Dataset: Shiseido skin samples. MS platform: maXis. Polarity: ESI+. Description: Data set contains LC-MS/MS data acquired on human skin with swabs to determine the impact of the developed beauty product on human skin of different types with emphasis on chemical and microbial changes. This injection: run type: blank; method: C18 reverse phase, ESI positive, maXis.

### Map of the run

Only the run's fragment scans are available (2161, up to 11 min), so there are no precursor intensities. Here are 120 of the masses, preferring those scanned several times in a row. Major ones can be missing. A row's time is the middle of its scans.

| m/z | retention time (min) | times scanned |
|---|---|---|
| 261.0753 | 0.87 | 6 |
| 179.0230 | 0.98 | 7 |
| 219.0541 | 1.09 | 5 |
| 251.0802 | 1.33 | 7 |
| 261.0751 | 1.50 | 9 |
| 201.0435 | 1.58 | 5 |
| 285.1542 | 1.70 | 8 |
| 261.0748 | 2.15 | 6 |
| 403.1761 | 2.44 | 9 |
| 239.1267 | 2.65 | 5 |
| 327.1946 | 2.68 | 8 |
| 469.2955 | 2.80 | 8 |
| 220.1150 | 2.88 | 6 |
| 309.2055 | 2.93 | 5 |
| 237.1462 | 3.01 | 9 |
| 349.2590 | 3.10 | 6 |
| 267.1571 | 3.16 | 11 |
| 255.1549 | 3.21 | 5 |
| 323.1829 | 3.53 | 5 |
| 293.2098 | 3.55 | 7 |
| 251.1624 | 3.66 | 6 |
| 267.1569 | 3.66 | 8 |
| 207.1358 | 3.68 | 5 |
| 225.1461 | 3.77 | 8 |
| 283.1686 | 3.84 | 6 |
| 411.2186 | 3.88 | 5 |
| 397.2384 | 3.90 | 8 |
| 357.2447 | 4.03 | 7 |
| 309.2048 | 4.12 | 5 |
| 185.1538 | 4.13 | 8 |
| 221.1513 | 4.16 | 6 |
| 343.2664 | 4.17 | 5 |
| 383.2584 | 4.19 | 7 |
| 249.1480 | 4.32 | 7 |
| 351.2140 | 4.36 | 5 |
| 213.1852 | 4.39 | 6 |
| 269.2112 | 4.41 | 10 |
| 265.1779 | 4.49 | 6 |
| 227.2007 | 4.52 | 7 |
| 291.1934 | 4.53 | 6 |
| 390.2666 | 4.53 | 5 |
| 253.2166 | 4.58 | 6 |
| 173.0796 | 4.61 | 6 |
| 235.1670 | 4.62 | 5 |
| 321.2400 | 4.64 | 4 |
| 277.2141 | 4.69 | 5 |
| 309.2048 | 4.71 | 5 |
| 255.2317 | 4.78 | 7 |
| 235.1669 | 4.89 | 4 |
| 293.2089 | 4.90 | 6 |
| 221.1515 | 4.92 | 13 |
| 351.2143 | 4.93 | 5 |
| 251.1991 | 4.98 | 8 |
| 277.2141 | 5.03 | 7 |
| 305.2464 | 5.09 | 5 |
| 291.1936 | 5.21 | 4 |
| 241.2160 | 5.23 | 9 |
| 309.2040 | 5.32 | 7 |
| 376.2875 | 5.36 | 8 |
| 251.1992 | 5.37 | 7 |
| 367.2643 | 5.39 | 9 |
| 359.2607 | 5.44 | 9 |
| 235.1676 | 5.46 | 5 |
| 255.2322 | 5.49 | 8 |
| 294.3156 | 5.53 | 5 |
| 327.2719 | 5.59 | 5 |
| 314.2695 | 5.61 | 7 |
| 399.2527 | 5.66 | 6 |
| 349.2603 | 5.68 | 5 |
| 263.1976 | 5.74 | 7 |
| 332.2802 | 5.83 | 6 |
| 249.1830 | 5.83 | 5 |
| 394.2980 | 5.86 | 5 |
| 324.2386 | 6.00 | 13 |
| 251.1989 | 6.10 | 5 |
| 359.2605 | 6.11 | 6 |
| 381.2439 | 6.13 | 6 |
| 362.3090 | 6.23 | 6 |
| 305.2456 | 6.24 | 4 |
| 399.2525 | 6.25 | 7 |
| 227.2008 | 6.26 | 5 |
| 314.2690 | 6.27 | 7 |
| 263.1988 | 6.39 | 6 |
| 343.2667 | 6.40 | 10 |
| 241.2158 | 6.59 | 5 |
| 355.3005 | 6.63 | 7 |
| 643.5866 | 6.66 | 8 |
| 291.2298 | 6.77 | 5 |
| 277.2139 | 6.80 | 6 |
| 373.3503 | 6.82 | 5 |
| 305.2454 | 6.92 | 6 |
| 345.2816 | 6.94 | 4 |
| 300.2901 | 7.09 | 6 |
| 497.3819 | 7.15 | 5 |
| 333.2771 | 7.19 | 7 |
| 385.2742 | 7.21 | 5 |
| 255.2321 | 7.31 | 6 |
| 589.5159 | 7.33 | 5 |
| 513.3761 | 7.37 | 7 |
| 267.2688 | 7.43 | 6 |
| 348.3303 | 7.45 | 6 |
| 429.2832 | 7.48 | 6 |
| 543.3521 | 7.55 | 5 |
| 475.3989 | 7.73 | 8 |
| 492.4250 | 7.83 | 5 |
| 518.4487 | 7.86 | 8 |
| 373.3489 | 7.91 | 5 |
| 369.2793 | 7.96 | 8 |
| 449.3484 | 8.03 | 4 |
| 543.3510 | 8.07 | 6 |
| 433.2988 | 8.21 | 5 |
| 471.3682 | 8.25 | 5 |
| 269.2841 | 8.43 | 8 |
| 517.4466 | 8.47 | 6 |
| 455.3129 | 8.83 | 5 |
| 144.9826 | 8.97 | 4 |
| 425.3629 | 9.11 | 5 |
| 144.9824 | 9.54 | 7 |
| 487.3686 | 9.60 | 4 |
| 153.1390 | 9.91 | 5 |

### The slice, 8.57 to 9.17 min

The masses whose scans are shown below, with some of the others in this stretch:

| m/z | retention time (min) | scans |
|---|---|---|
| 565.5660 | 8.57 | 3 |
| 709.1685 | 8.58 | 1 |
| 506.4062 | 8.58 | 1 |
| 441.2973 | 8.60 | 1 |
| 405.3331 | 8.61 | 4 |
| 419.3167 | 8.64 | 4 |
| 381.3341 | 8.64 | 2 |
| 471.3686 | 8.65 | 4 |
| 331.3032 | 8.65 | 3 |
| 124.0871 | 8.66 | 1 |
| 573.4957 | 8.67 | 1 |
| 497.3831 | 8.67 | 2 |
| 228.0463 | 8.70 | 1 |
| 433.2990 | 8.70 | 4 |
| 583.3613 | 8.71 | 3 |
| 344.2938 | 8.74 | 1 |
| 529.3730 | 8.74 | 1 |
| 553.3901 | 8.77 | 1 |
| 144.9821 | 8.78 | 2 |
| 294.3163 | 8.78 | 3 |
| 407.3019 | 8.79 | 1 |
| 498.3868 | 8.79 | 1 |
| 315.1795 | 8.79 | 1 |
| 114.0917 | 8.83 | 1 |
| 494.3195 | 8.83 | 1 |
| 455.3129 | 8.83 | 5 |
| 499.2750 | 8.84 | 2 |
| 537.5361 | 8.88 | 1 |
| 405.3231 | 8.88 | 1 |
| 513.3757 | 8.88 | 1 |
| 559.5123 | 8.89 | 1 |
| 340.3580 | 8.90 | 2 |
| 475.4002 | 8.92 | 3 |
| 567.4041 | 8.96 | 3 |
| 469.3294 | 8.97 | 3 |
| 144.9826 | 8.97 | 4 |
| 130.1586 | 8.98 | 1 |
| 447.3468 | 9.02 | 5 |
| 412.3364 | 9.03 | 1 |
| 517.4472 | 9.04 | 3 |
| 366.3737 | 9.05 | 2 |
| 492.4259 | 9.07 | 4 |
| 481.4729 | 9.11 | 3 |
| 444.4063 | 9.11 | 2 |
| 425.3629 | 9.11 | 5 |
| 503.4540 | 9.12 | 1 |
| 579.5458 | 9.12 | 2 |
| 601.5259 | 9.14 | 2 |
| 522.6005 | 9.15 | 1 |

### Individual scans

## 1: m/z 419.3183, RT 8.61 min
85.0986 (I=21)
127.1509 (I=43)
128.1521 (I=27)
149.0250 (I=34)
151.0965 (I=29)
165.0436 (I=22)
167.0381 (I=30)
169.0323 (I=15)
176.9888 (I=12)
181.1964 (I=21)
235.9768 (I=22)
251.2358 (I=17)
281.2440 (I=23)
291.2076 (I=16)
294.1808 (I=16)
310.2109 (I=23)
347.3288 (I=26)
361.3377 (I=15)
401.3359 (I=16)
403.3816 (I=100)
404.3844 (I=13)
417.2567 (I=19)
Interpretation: Best ion formula, uncertain: C26H43O4+. This scan alone may not settle the call. Some main peaks are unassigned, so the spectrum may be mixed.

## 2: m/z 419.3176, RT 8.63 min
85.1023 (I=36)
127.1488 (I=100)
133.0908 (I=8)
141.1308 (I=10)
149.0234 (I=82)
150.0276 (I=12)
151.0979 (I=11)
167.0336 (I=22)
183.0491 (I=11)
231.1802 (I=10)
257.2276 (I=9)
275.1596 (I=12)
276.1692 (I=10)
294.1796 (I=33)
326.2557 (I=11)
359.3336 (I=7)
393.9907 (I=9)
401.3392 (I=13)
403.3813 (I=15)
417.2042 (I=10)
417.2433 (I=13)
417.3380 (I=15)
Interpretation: Best ion formula, uncertain: C26H43O4+. (p = 0.85). Class: Benzene and substituted derivatives.
Peak assignments:
  85.1023: C6H13+
  127.1488: C9H19+
  149.0234: C8H5O3+
  151.0979: C6H15O4+
  167.0336: C8H7O4+
  257.2276: C19H29+
Candidates for C26H42O4 [M+H]+, with the chance of each:
  Diisononyl phthalate, CC(C)CCCCCCOC(=O)c1ccccc1C(=O)OCCCCCCC(C)C (19%)
  Bis(3,5,5-trimethylhexyl) phthalate, CC(CCOC(=O)c1ccccc1C(=O)OCCC(C)CC(C)(C)C)CC(C)(C)C (4%)
  Octyl decyl phthalate, CCCCCCCCCCOC(=O)c1ccccc1C(=O)OCCCCCCCC (4%)
  bis(3,4,4-trimethylhexyl) benzene-1,2-dicarboxylate, CCC(C)(C)C(C)CCOC(=O)c1ccccc1C(=O)OCCC(C)C(C)(C)CC (4%)
  bis(4,5,5-trimethylhexyl) benzene-1,2-dicarboxylate, CC(CCCOC(=O)c1ccccc1C(=O)OCCCC(C)C(C)(C)C)C(C)(C)C (3%)
  something else (66%)

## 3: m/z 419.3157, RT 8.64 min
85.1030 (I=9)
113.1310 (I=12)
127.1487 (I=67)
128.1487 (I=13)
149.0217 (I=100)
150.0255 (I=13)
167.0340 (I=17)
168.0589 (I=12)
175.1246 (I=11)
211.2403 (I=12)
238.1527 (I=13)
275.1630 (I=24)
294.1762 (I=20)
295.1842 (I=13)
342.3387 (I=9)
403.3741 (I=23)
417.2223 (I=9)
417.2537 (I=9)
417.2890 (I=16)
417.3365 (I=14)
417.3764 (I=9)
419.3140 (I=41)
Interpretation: Likely formula C26H42O4 ([M+H]+, ion C26H43O4+). (p = 0.81). Class: Benzene and substituted derivatives.
Peak assignments:
  85.1030: C6H13+
  113.1310: C8H17+
  127.1487: C9H19+
  149.0217: C8H5O3+
  167.0340: C8H7O4+
  211.2403: C15H31+
  275.1630: C17H23O3+
  419.3140: C26H43O4+ precursor
Candidates for C26H42O4 [M+H]+, with the chance of each:
  Diisononyl phthalate, CC(C)CCCCCCOC(=O)c1ccccc1C(=O)OCCCCCCC(C)C (11%)
  Octyl decyl phthalate, CCCCCCCCCCOC(=O)c1ccccc1C(=O)OCCCCCCCC (4%)
  something else (85%)

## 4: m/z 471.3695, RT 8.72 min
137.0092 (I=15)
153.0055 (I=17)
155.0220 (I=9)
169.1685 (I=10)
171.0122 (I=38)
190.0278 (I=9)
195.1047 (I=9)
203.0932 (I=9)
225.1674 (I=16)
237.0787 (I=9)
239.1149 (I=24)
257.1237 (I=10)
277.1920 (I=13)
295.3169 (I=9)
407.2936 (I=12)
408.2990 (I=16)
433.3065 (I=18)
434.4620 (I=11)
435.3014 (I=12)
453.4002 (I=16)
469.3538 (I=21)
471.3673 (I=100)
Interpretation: Best ion formula, uncertain: C27H51O6+. This scan alone may not settle the call. Some main peaks are unassigned, so the spectrum may be mixed.

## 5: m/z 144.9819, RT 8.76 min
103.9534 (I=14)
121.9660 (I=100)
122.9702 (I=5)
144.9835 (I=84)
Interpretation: Likely inorganic or metal-containing ion. (p = 0.80)

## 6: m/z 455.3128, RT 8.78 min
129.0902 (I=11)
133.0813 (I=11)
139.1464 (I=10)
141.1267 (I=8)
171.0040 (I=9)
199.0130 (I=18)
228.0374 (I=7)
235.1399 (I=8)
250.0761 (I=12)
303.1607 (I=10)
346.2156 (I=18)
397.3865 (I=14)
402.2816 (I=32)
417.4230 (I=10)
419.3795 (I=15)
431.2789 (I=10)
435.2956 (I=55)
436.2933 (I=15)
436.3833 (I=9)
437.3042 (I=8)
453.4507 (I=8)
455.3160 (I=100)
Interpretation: Mass differences fit H2O to 437.3042. Small ions: 139.1464 C10H19+.

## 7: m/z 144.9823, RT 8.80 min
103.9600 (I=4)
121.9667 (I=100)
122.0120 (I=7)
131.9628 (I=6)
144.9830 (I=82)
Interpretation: Likely inorganic or metal-containing ion. (p = 0.80)

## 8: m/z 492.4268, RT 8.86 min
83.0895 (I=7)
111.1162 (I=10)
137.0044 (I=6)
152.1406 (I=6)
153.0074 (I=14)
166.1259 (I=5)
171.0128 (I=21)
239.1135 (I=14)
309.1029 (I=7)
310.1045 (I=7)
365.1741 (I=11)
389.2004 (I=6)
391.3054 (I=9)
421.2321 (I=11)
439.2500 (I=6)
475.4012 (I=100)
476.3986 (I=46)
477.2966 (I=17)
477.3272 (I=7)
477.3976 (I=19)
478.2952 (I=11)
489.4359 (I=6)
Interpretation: Mass differences fit NH3 to 475.4012. Small ions: 111.1162 C8H15+. Formula candidates: C27H58NO6+, score 0.44.

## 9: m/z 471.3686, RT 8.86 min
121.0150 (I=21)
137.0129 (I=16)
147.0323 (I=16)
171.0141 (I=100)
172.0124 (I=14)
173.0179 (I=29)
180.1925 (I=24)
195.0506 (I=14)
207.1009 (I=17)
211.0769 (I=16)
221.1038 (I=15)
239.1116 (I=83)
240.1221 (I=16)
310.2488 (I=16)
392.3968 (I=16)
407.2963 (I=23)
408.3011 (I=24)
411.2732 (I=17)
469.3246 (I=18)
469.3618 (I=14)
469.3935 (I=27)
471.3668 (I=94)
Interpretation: Best ion formula, uncertain: C27H51O6+. This scan alone may not settle the call. Some main peaks are unassigned, so the spectrum may be mixed.

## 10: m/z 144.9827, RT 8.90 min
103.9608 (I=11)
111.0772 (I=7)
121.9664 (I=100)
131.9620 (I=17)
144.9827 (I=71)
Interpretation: Best ion formula, uncertain: C5H2N2NaS+. This scan alone may not settle the call. Some main peaks are unassigned, so the spectrum may be mixed.

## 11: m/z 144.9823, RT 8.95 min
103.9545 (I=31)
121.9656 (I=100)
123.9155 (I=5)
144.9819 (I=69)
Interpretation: Best ion formula, uncertain: C5H2N2NaS+. This scan alone may not settle the call. Some main peaks are unassigned, so the spectrum may be mixed.

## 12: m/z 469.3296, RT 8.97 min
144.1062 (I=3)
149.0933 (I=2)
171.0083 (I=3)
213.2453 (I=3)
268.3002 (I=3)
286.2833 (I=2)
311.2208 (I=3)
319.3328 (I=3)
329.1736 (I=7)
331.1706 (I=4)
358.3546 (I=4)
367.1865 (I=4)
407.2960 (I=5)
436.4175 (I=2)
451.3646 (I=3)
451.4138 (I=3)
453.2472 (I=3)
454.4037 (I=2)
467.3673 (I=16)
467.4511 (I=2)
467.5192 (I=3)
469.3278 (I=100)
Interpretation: Ion formula C28H46NaO4+; adduct and structure open. Another ion of the same compound would help confirm this.

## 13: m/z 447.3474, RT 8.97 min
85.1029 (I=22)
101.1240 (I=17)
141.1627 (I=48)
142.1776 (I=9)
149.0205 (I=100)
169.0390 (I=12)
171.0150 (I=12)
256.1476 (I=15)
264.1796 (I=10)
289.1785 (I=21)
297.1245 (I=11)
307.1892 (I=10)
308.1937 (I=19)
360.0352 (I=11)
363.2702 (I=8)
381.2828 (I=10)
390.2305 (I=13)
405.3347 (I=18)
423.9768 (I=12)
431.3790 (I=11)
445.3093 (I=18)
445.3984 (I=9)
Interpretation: Mass differences fit C2H2O to 405.3347. Small ions: 141.1627 C10H21+, 85.1029 C6H13+.

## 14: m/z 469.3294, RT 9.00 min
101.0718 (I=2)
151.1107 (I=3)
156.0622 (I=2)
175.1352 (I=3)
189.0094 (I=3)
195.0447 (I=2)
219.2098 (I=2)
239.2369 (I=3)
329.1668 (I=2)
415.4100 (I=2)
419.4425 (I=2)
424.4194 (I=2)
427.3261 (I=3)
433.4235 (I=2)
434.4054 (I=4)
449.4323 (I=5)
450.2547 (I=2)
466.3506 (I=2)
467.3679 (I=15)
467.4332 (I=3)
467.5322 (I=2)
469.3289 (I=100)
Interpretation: Ion formula C28H46NaO4+; adduct and structure open. Another ion of the same compound would help confirm this.

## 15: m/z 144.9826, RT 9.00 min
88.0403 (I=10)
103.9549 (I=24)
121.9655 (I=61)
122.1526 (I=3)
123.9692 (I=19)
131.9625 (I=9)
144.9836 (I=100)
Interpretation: Likely inorganic or metal-containing ion. (p = 0.80)

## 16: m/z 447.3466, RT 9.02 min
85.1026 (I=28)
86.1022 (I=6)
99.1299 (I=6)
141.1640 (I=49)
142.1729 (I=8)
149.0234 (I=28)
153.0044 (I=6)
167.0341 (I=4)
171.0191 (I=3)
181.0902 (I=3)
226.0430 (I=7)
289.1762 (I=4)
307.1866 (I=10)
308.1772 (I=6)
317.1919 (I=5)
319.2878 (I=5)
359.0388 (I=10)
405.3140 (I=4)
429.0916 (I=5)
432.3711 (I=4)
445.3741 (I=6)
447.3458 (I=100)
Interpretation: Likely formula C28H46O4 ([M+H]+, ion C28H47O4+). (p = 0.83). Class: Benzene and substituted derivatives.
Peak assignments:
  85.1026: C6H13+
  141.1640: C10H21+
  149.0234: C8H5O3+
  167.0341: C8H7O4+
  319.2878: C18H39O4+
  447.3458: C28H47O4+ precursor

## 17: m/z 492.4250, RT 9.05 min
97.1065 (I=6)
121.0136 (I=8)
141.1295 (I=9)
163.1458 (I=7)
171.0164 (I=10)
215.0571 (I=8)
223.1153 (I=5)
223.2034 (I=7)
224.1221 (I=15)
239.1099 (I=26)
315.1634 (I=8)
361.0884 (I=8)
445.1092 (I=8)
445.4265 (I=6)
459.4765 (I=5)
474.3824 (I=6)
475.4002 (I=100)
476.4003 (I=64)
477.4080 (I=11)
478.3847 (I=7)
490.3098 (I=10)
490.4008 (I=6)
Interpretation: Mass differences fit NH3 to 475.4002. Formula candidates: C27H58NO6+, score 0.51. If right, neutral C27H54O6, [M+NH4]+. Under C27H58NO6+: fragments: 476.4003 C26H54NO6+, 475.4002 C27H55O6+, 223.2034 C15H27O+, 223.1153 C9H19O6+, 121.0136 C3H5O5+.

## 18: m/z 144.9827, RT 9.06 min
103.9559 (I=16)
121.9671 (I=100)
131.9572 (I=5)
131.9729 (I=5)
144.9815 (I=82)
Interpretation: Best ion formula, uncertain: C5H2N2NaS+. This scan alone may not settle the call. Some main peaks are unassigned, so the spectrum may be mixed.

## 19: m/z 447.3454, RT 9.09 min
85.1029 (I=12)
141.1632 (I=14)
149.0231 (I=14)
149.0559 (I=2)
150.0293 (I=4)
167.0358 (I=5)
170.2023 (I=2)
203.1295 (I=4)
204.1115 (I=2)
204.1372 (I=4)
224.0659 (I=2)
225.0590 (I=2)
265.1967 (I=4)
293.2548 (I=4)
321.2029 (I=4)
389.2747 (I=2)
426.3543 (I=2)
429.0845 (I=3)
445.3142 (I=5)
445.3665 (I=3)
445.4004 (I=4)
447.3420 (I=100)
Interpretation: Ion formula C26H48NaO4+; adduct and structure open. Another ion of the same compound would help confirm this.

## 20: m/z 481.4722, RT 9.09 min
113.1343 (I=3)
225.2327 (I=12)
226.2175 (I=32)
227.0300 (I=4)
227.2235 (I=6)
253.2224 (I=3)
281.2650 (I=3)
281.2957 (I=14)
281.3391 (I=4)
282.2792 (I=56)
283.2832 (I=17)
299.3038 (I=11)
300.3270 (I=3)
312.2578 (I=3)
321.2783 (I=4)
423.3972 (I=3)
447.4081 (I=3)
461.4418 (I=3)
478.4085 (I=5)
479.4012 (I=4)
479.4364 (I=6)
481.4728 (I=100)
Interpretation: Likely formula C30H60N2O2 ([M+H]+, ion C30H61N2O2+). This scan alone may not settle the call. (p = 0.91).
Peak assignments:
  113.1343: C8H17+
  225.2327: C14H29N2+
  226.2175: C14H28NO+
  281.2957: C18H37N2+
  282.2792: C18H36NO+
  299.3038: C18H39N2O+
  300.3270: C19H42NO+
  423.3972: C26H51N2O2+ (C4H10 lost)
  481.4728: C30H61N2O2+ precursor
Candidates for C30H60N2O2 [M+H]+, with the chance of each:
  CCCCCCCCCCCCCCCC(=O)NCCNC(=O)CCCCCCCCCCC (in silico) (16%)
  something else (84%)

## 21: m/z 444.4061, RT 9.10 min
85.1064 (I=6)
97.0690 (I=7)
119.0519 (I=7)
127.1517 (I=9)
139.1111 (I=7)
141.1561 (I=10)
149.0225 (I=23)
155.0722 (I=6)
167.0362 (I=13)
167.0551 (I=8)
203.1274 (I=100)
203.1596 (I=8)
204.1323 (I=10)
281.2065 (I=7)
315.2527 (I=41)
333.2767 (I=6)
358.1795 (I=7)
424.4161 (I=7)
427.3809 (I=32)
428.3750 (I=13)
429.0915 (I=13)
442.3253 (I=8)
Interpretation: Best ion formula, uncertain: C26H54NO4+. (p = 0.85). Class: Fatty Acyls.
Peak assignments:
  139.1111: C9H15O+
  155.0722: C8H11O3+
  203.1274: C10H19O4+
  315.2527: C18H35O4+
  427.3809: C26H51O4+ (NH3 lost)
  428.3750: C25H50NO4+ (CH4 lost)
Candidates for C26H50O4 [M+NH4]+, with the chance of each:
  Dioctyl sebacate, CCCCCCCCOC(=O)CCCCCCCCC(=O)OCCCCCCCC (23%)
  dioctan-2-yl decanedioate, CCCCCCC(C)OC(=O)CCCCCCCCC(=O)OC(C)CCCCCC (4%)
  10-O-octan-2-yl 1-O-octyl decanedioate, CCCCCCCCOC(=O)CCCCCCCCC(=O)OC(C)CCCCCC (3%)
  bis (2ethylhexyl) sebacate, CCCCC(CC)COC(=O)CCCCCCCCC(=O)OCC(CC)CCCC (3%)
  something else (67%)

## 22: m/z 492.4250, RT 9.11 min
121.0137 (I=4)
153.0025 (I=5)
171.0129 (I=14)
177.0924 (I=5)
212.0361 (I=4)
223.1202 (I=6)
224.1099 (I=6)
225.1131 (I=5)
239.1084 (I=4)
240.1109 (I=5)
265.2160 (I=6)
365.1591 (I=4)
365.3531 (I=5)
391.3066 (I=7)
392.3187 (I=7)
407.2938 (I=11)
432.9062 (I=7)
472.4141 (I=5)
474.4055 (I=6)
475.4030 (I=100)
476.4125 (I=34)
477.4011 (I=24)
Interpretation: Formula candidates: C27H58NO6+, score 0.14.

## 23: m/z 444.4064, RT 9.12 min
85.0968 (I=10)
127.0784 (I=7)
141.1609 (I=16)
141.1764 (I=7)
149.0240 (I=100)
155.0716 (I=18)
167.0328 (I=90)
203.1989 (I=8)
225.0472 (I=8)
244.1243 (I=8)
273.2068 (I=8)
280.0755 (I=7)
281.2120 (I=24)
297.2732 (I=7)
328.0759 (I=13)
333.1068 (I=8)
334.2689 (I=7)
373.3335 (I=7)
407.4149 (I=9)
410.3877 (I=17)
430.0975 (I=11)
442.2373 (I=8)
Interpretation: Best ion formula, uncertain: C26H54NO4+.

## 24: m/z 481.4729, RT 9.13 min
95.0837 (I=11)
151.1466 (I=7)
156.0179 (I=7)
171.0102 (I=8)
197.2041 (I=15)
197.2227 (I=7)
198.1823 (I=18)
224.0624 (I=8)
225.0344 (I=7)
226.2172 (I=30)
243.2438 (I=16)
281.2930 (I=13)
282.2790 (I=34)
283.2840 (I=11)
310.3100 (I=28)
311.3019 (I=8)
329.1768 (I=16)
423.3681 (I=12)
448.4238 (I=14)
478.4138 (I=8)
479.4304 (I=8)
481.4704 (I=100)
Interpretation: Ion formula C30H61N2O2+; adduct and structure open. This scan alone may not settle the call.

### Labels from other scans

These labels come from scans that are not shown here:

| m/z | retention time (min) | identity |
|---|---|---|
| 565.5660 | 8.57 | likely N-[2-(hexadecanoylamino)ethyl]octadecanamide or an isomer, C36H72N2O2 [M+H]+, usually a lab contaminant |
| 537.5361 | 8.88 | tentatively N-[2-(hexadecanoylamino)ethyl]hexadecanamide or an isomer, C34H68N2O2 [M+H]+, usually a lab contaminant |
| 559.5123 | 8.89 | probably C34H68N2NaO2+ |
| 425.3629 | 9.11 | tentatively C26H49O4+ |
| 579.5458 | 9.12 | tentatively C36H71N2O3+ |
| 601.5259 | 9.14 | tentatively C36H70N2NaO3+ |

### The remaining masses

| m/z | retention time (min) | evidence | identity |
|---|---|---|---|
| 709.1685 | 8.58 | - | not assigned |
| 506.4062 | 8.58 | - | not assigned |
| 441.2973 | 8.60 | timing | probably [M+Na]+ of the molecule that gives 419.3167 (C26H42O4) |
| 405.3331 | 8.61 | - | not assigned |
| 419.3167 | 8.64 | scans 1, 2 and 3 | probably C26H42O4 [M+H]+ |
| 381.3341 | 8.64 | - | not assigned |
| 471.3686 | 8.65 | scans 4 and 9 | tentatively C27H51O6+ (the spectrum may be mixed) |
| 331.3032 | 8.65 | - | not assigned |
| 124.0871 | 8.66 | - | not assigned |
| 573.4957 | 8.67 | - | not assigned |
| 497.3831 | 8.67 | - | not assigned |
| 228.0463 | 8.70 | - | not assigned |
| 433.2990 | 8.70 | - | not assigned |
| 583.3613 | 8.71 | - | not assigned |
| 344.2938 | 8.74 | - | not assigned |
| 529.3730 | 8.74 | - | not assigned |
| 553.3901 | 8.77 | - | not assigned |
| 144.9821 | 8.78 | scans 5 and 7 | probably an inorganic or metal-containing ion |
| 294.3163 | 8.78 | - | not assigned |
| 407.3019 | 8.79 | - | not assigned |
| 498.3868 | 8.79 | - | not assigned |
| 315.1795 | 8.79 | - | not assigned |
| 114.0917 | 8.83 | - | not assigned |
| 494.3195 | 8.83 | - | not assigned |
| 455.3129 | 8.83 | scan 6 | not assigned |
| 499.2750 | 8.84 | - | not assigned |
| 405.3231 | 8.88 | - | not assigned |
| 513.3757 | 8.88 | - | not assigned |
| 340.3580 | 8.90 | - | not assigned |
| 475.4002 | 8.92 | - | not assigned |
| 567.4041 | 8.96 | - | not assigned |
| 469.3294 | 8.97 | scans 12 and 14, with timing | probably [M+Na]+ of the molecule that gives 447.3468 (C28H46O4) |
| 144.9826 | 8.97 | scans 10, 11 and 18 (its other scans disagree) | tentatively C5H2N2NaS+ (the spectrum may be mixed) |
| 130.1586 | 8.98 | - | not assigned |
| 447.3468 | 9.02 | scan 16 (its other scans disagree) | probably C28H46O4 [M+H]+ |
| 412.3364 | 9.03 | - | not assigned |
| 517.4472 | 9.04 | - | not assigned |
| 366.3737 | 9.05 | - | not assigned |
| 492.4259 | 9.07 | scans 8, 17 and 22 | not assigned |
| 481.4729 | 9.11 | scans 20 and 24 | probably C30H60N2O2 [M+H]+ |
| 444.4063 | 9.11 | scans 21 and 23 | tentatively C26H54NO4+ |
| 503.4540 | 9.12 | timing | probably [M+Na]+ of the molecule that gives 481.4729 (C30H60N2O2) |
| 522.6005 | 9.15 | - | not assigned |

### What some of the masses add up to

- At 8.64 min, 2 masses probably come from one molecule, C26H42O4: 419.3167 [M+H]+ and 441.2973 [M+Na]+.
- At 9.02 min, 2 masses probably come from one molecule, C28H46O4: 447.3468 [M+H]+ and 469.3294 [M+Na]+.
- At 9.11 min, 2 masses probably come from one molecule, C30H60N2O2: 481.4729 [M+H]+ and 503.4540 [M+Na]+.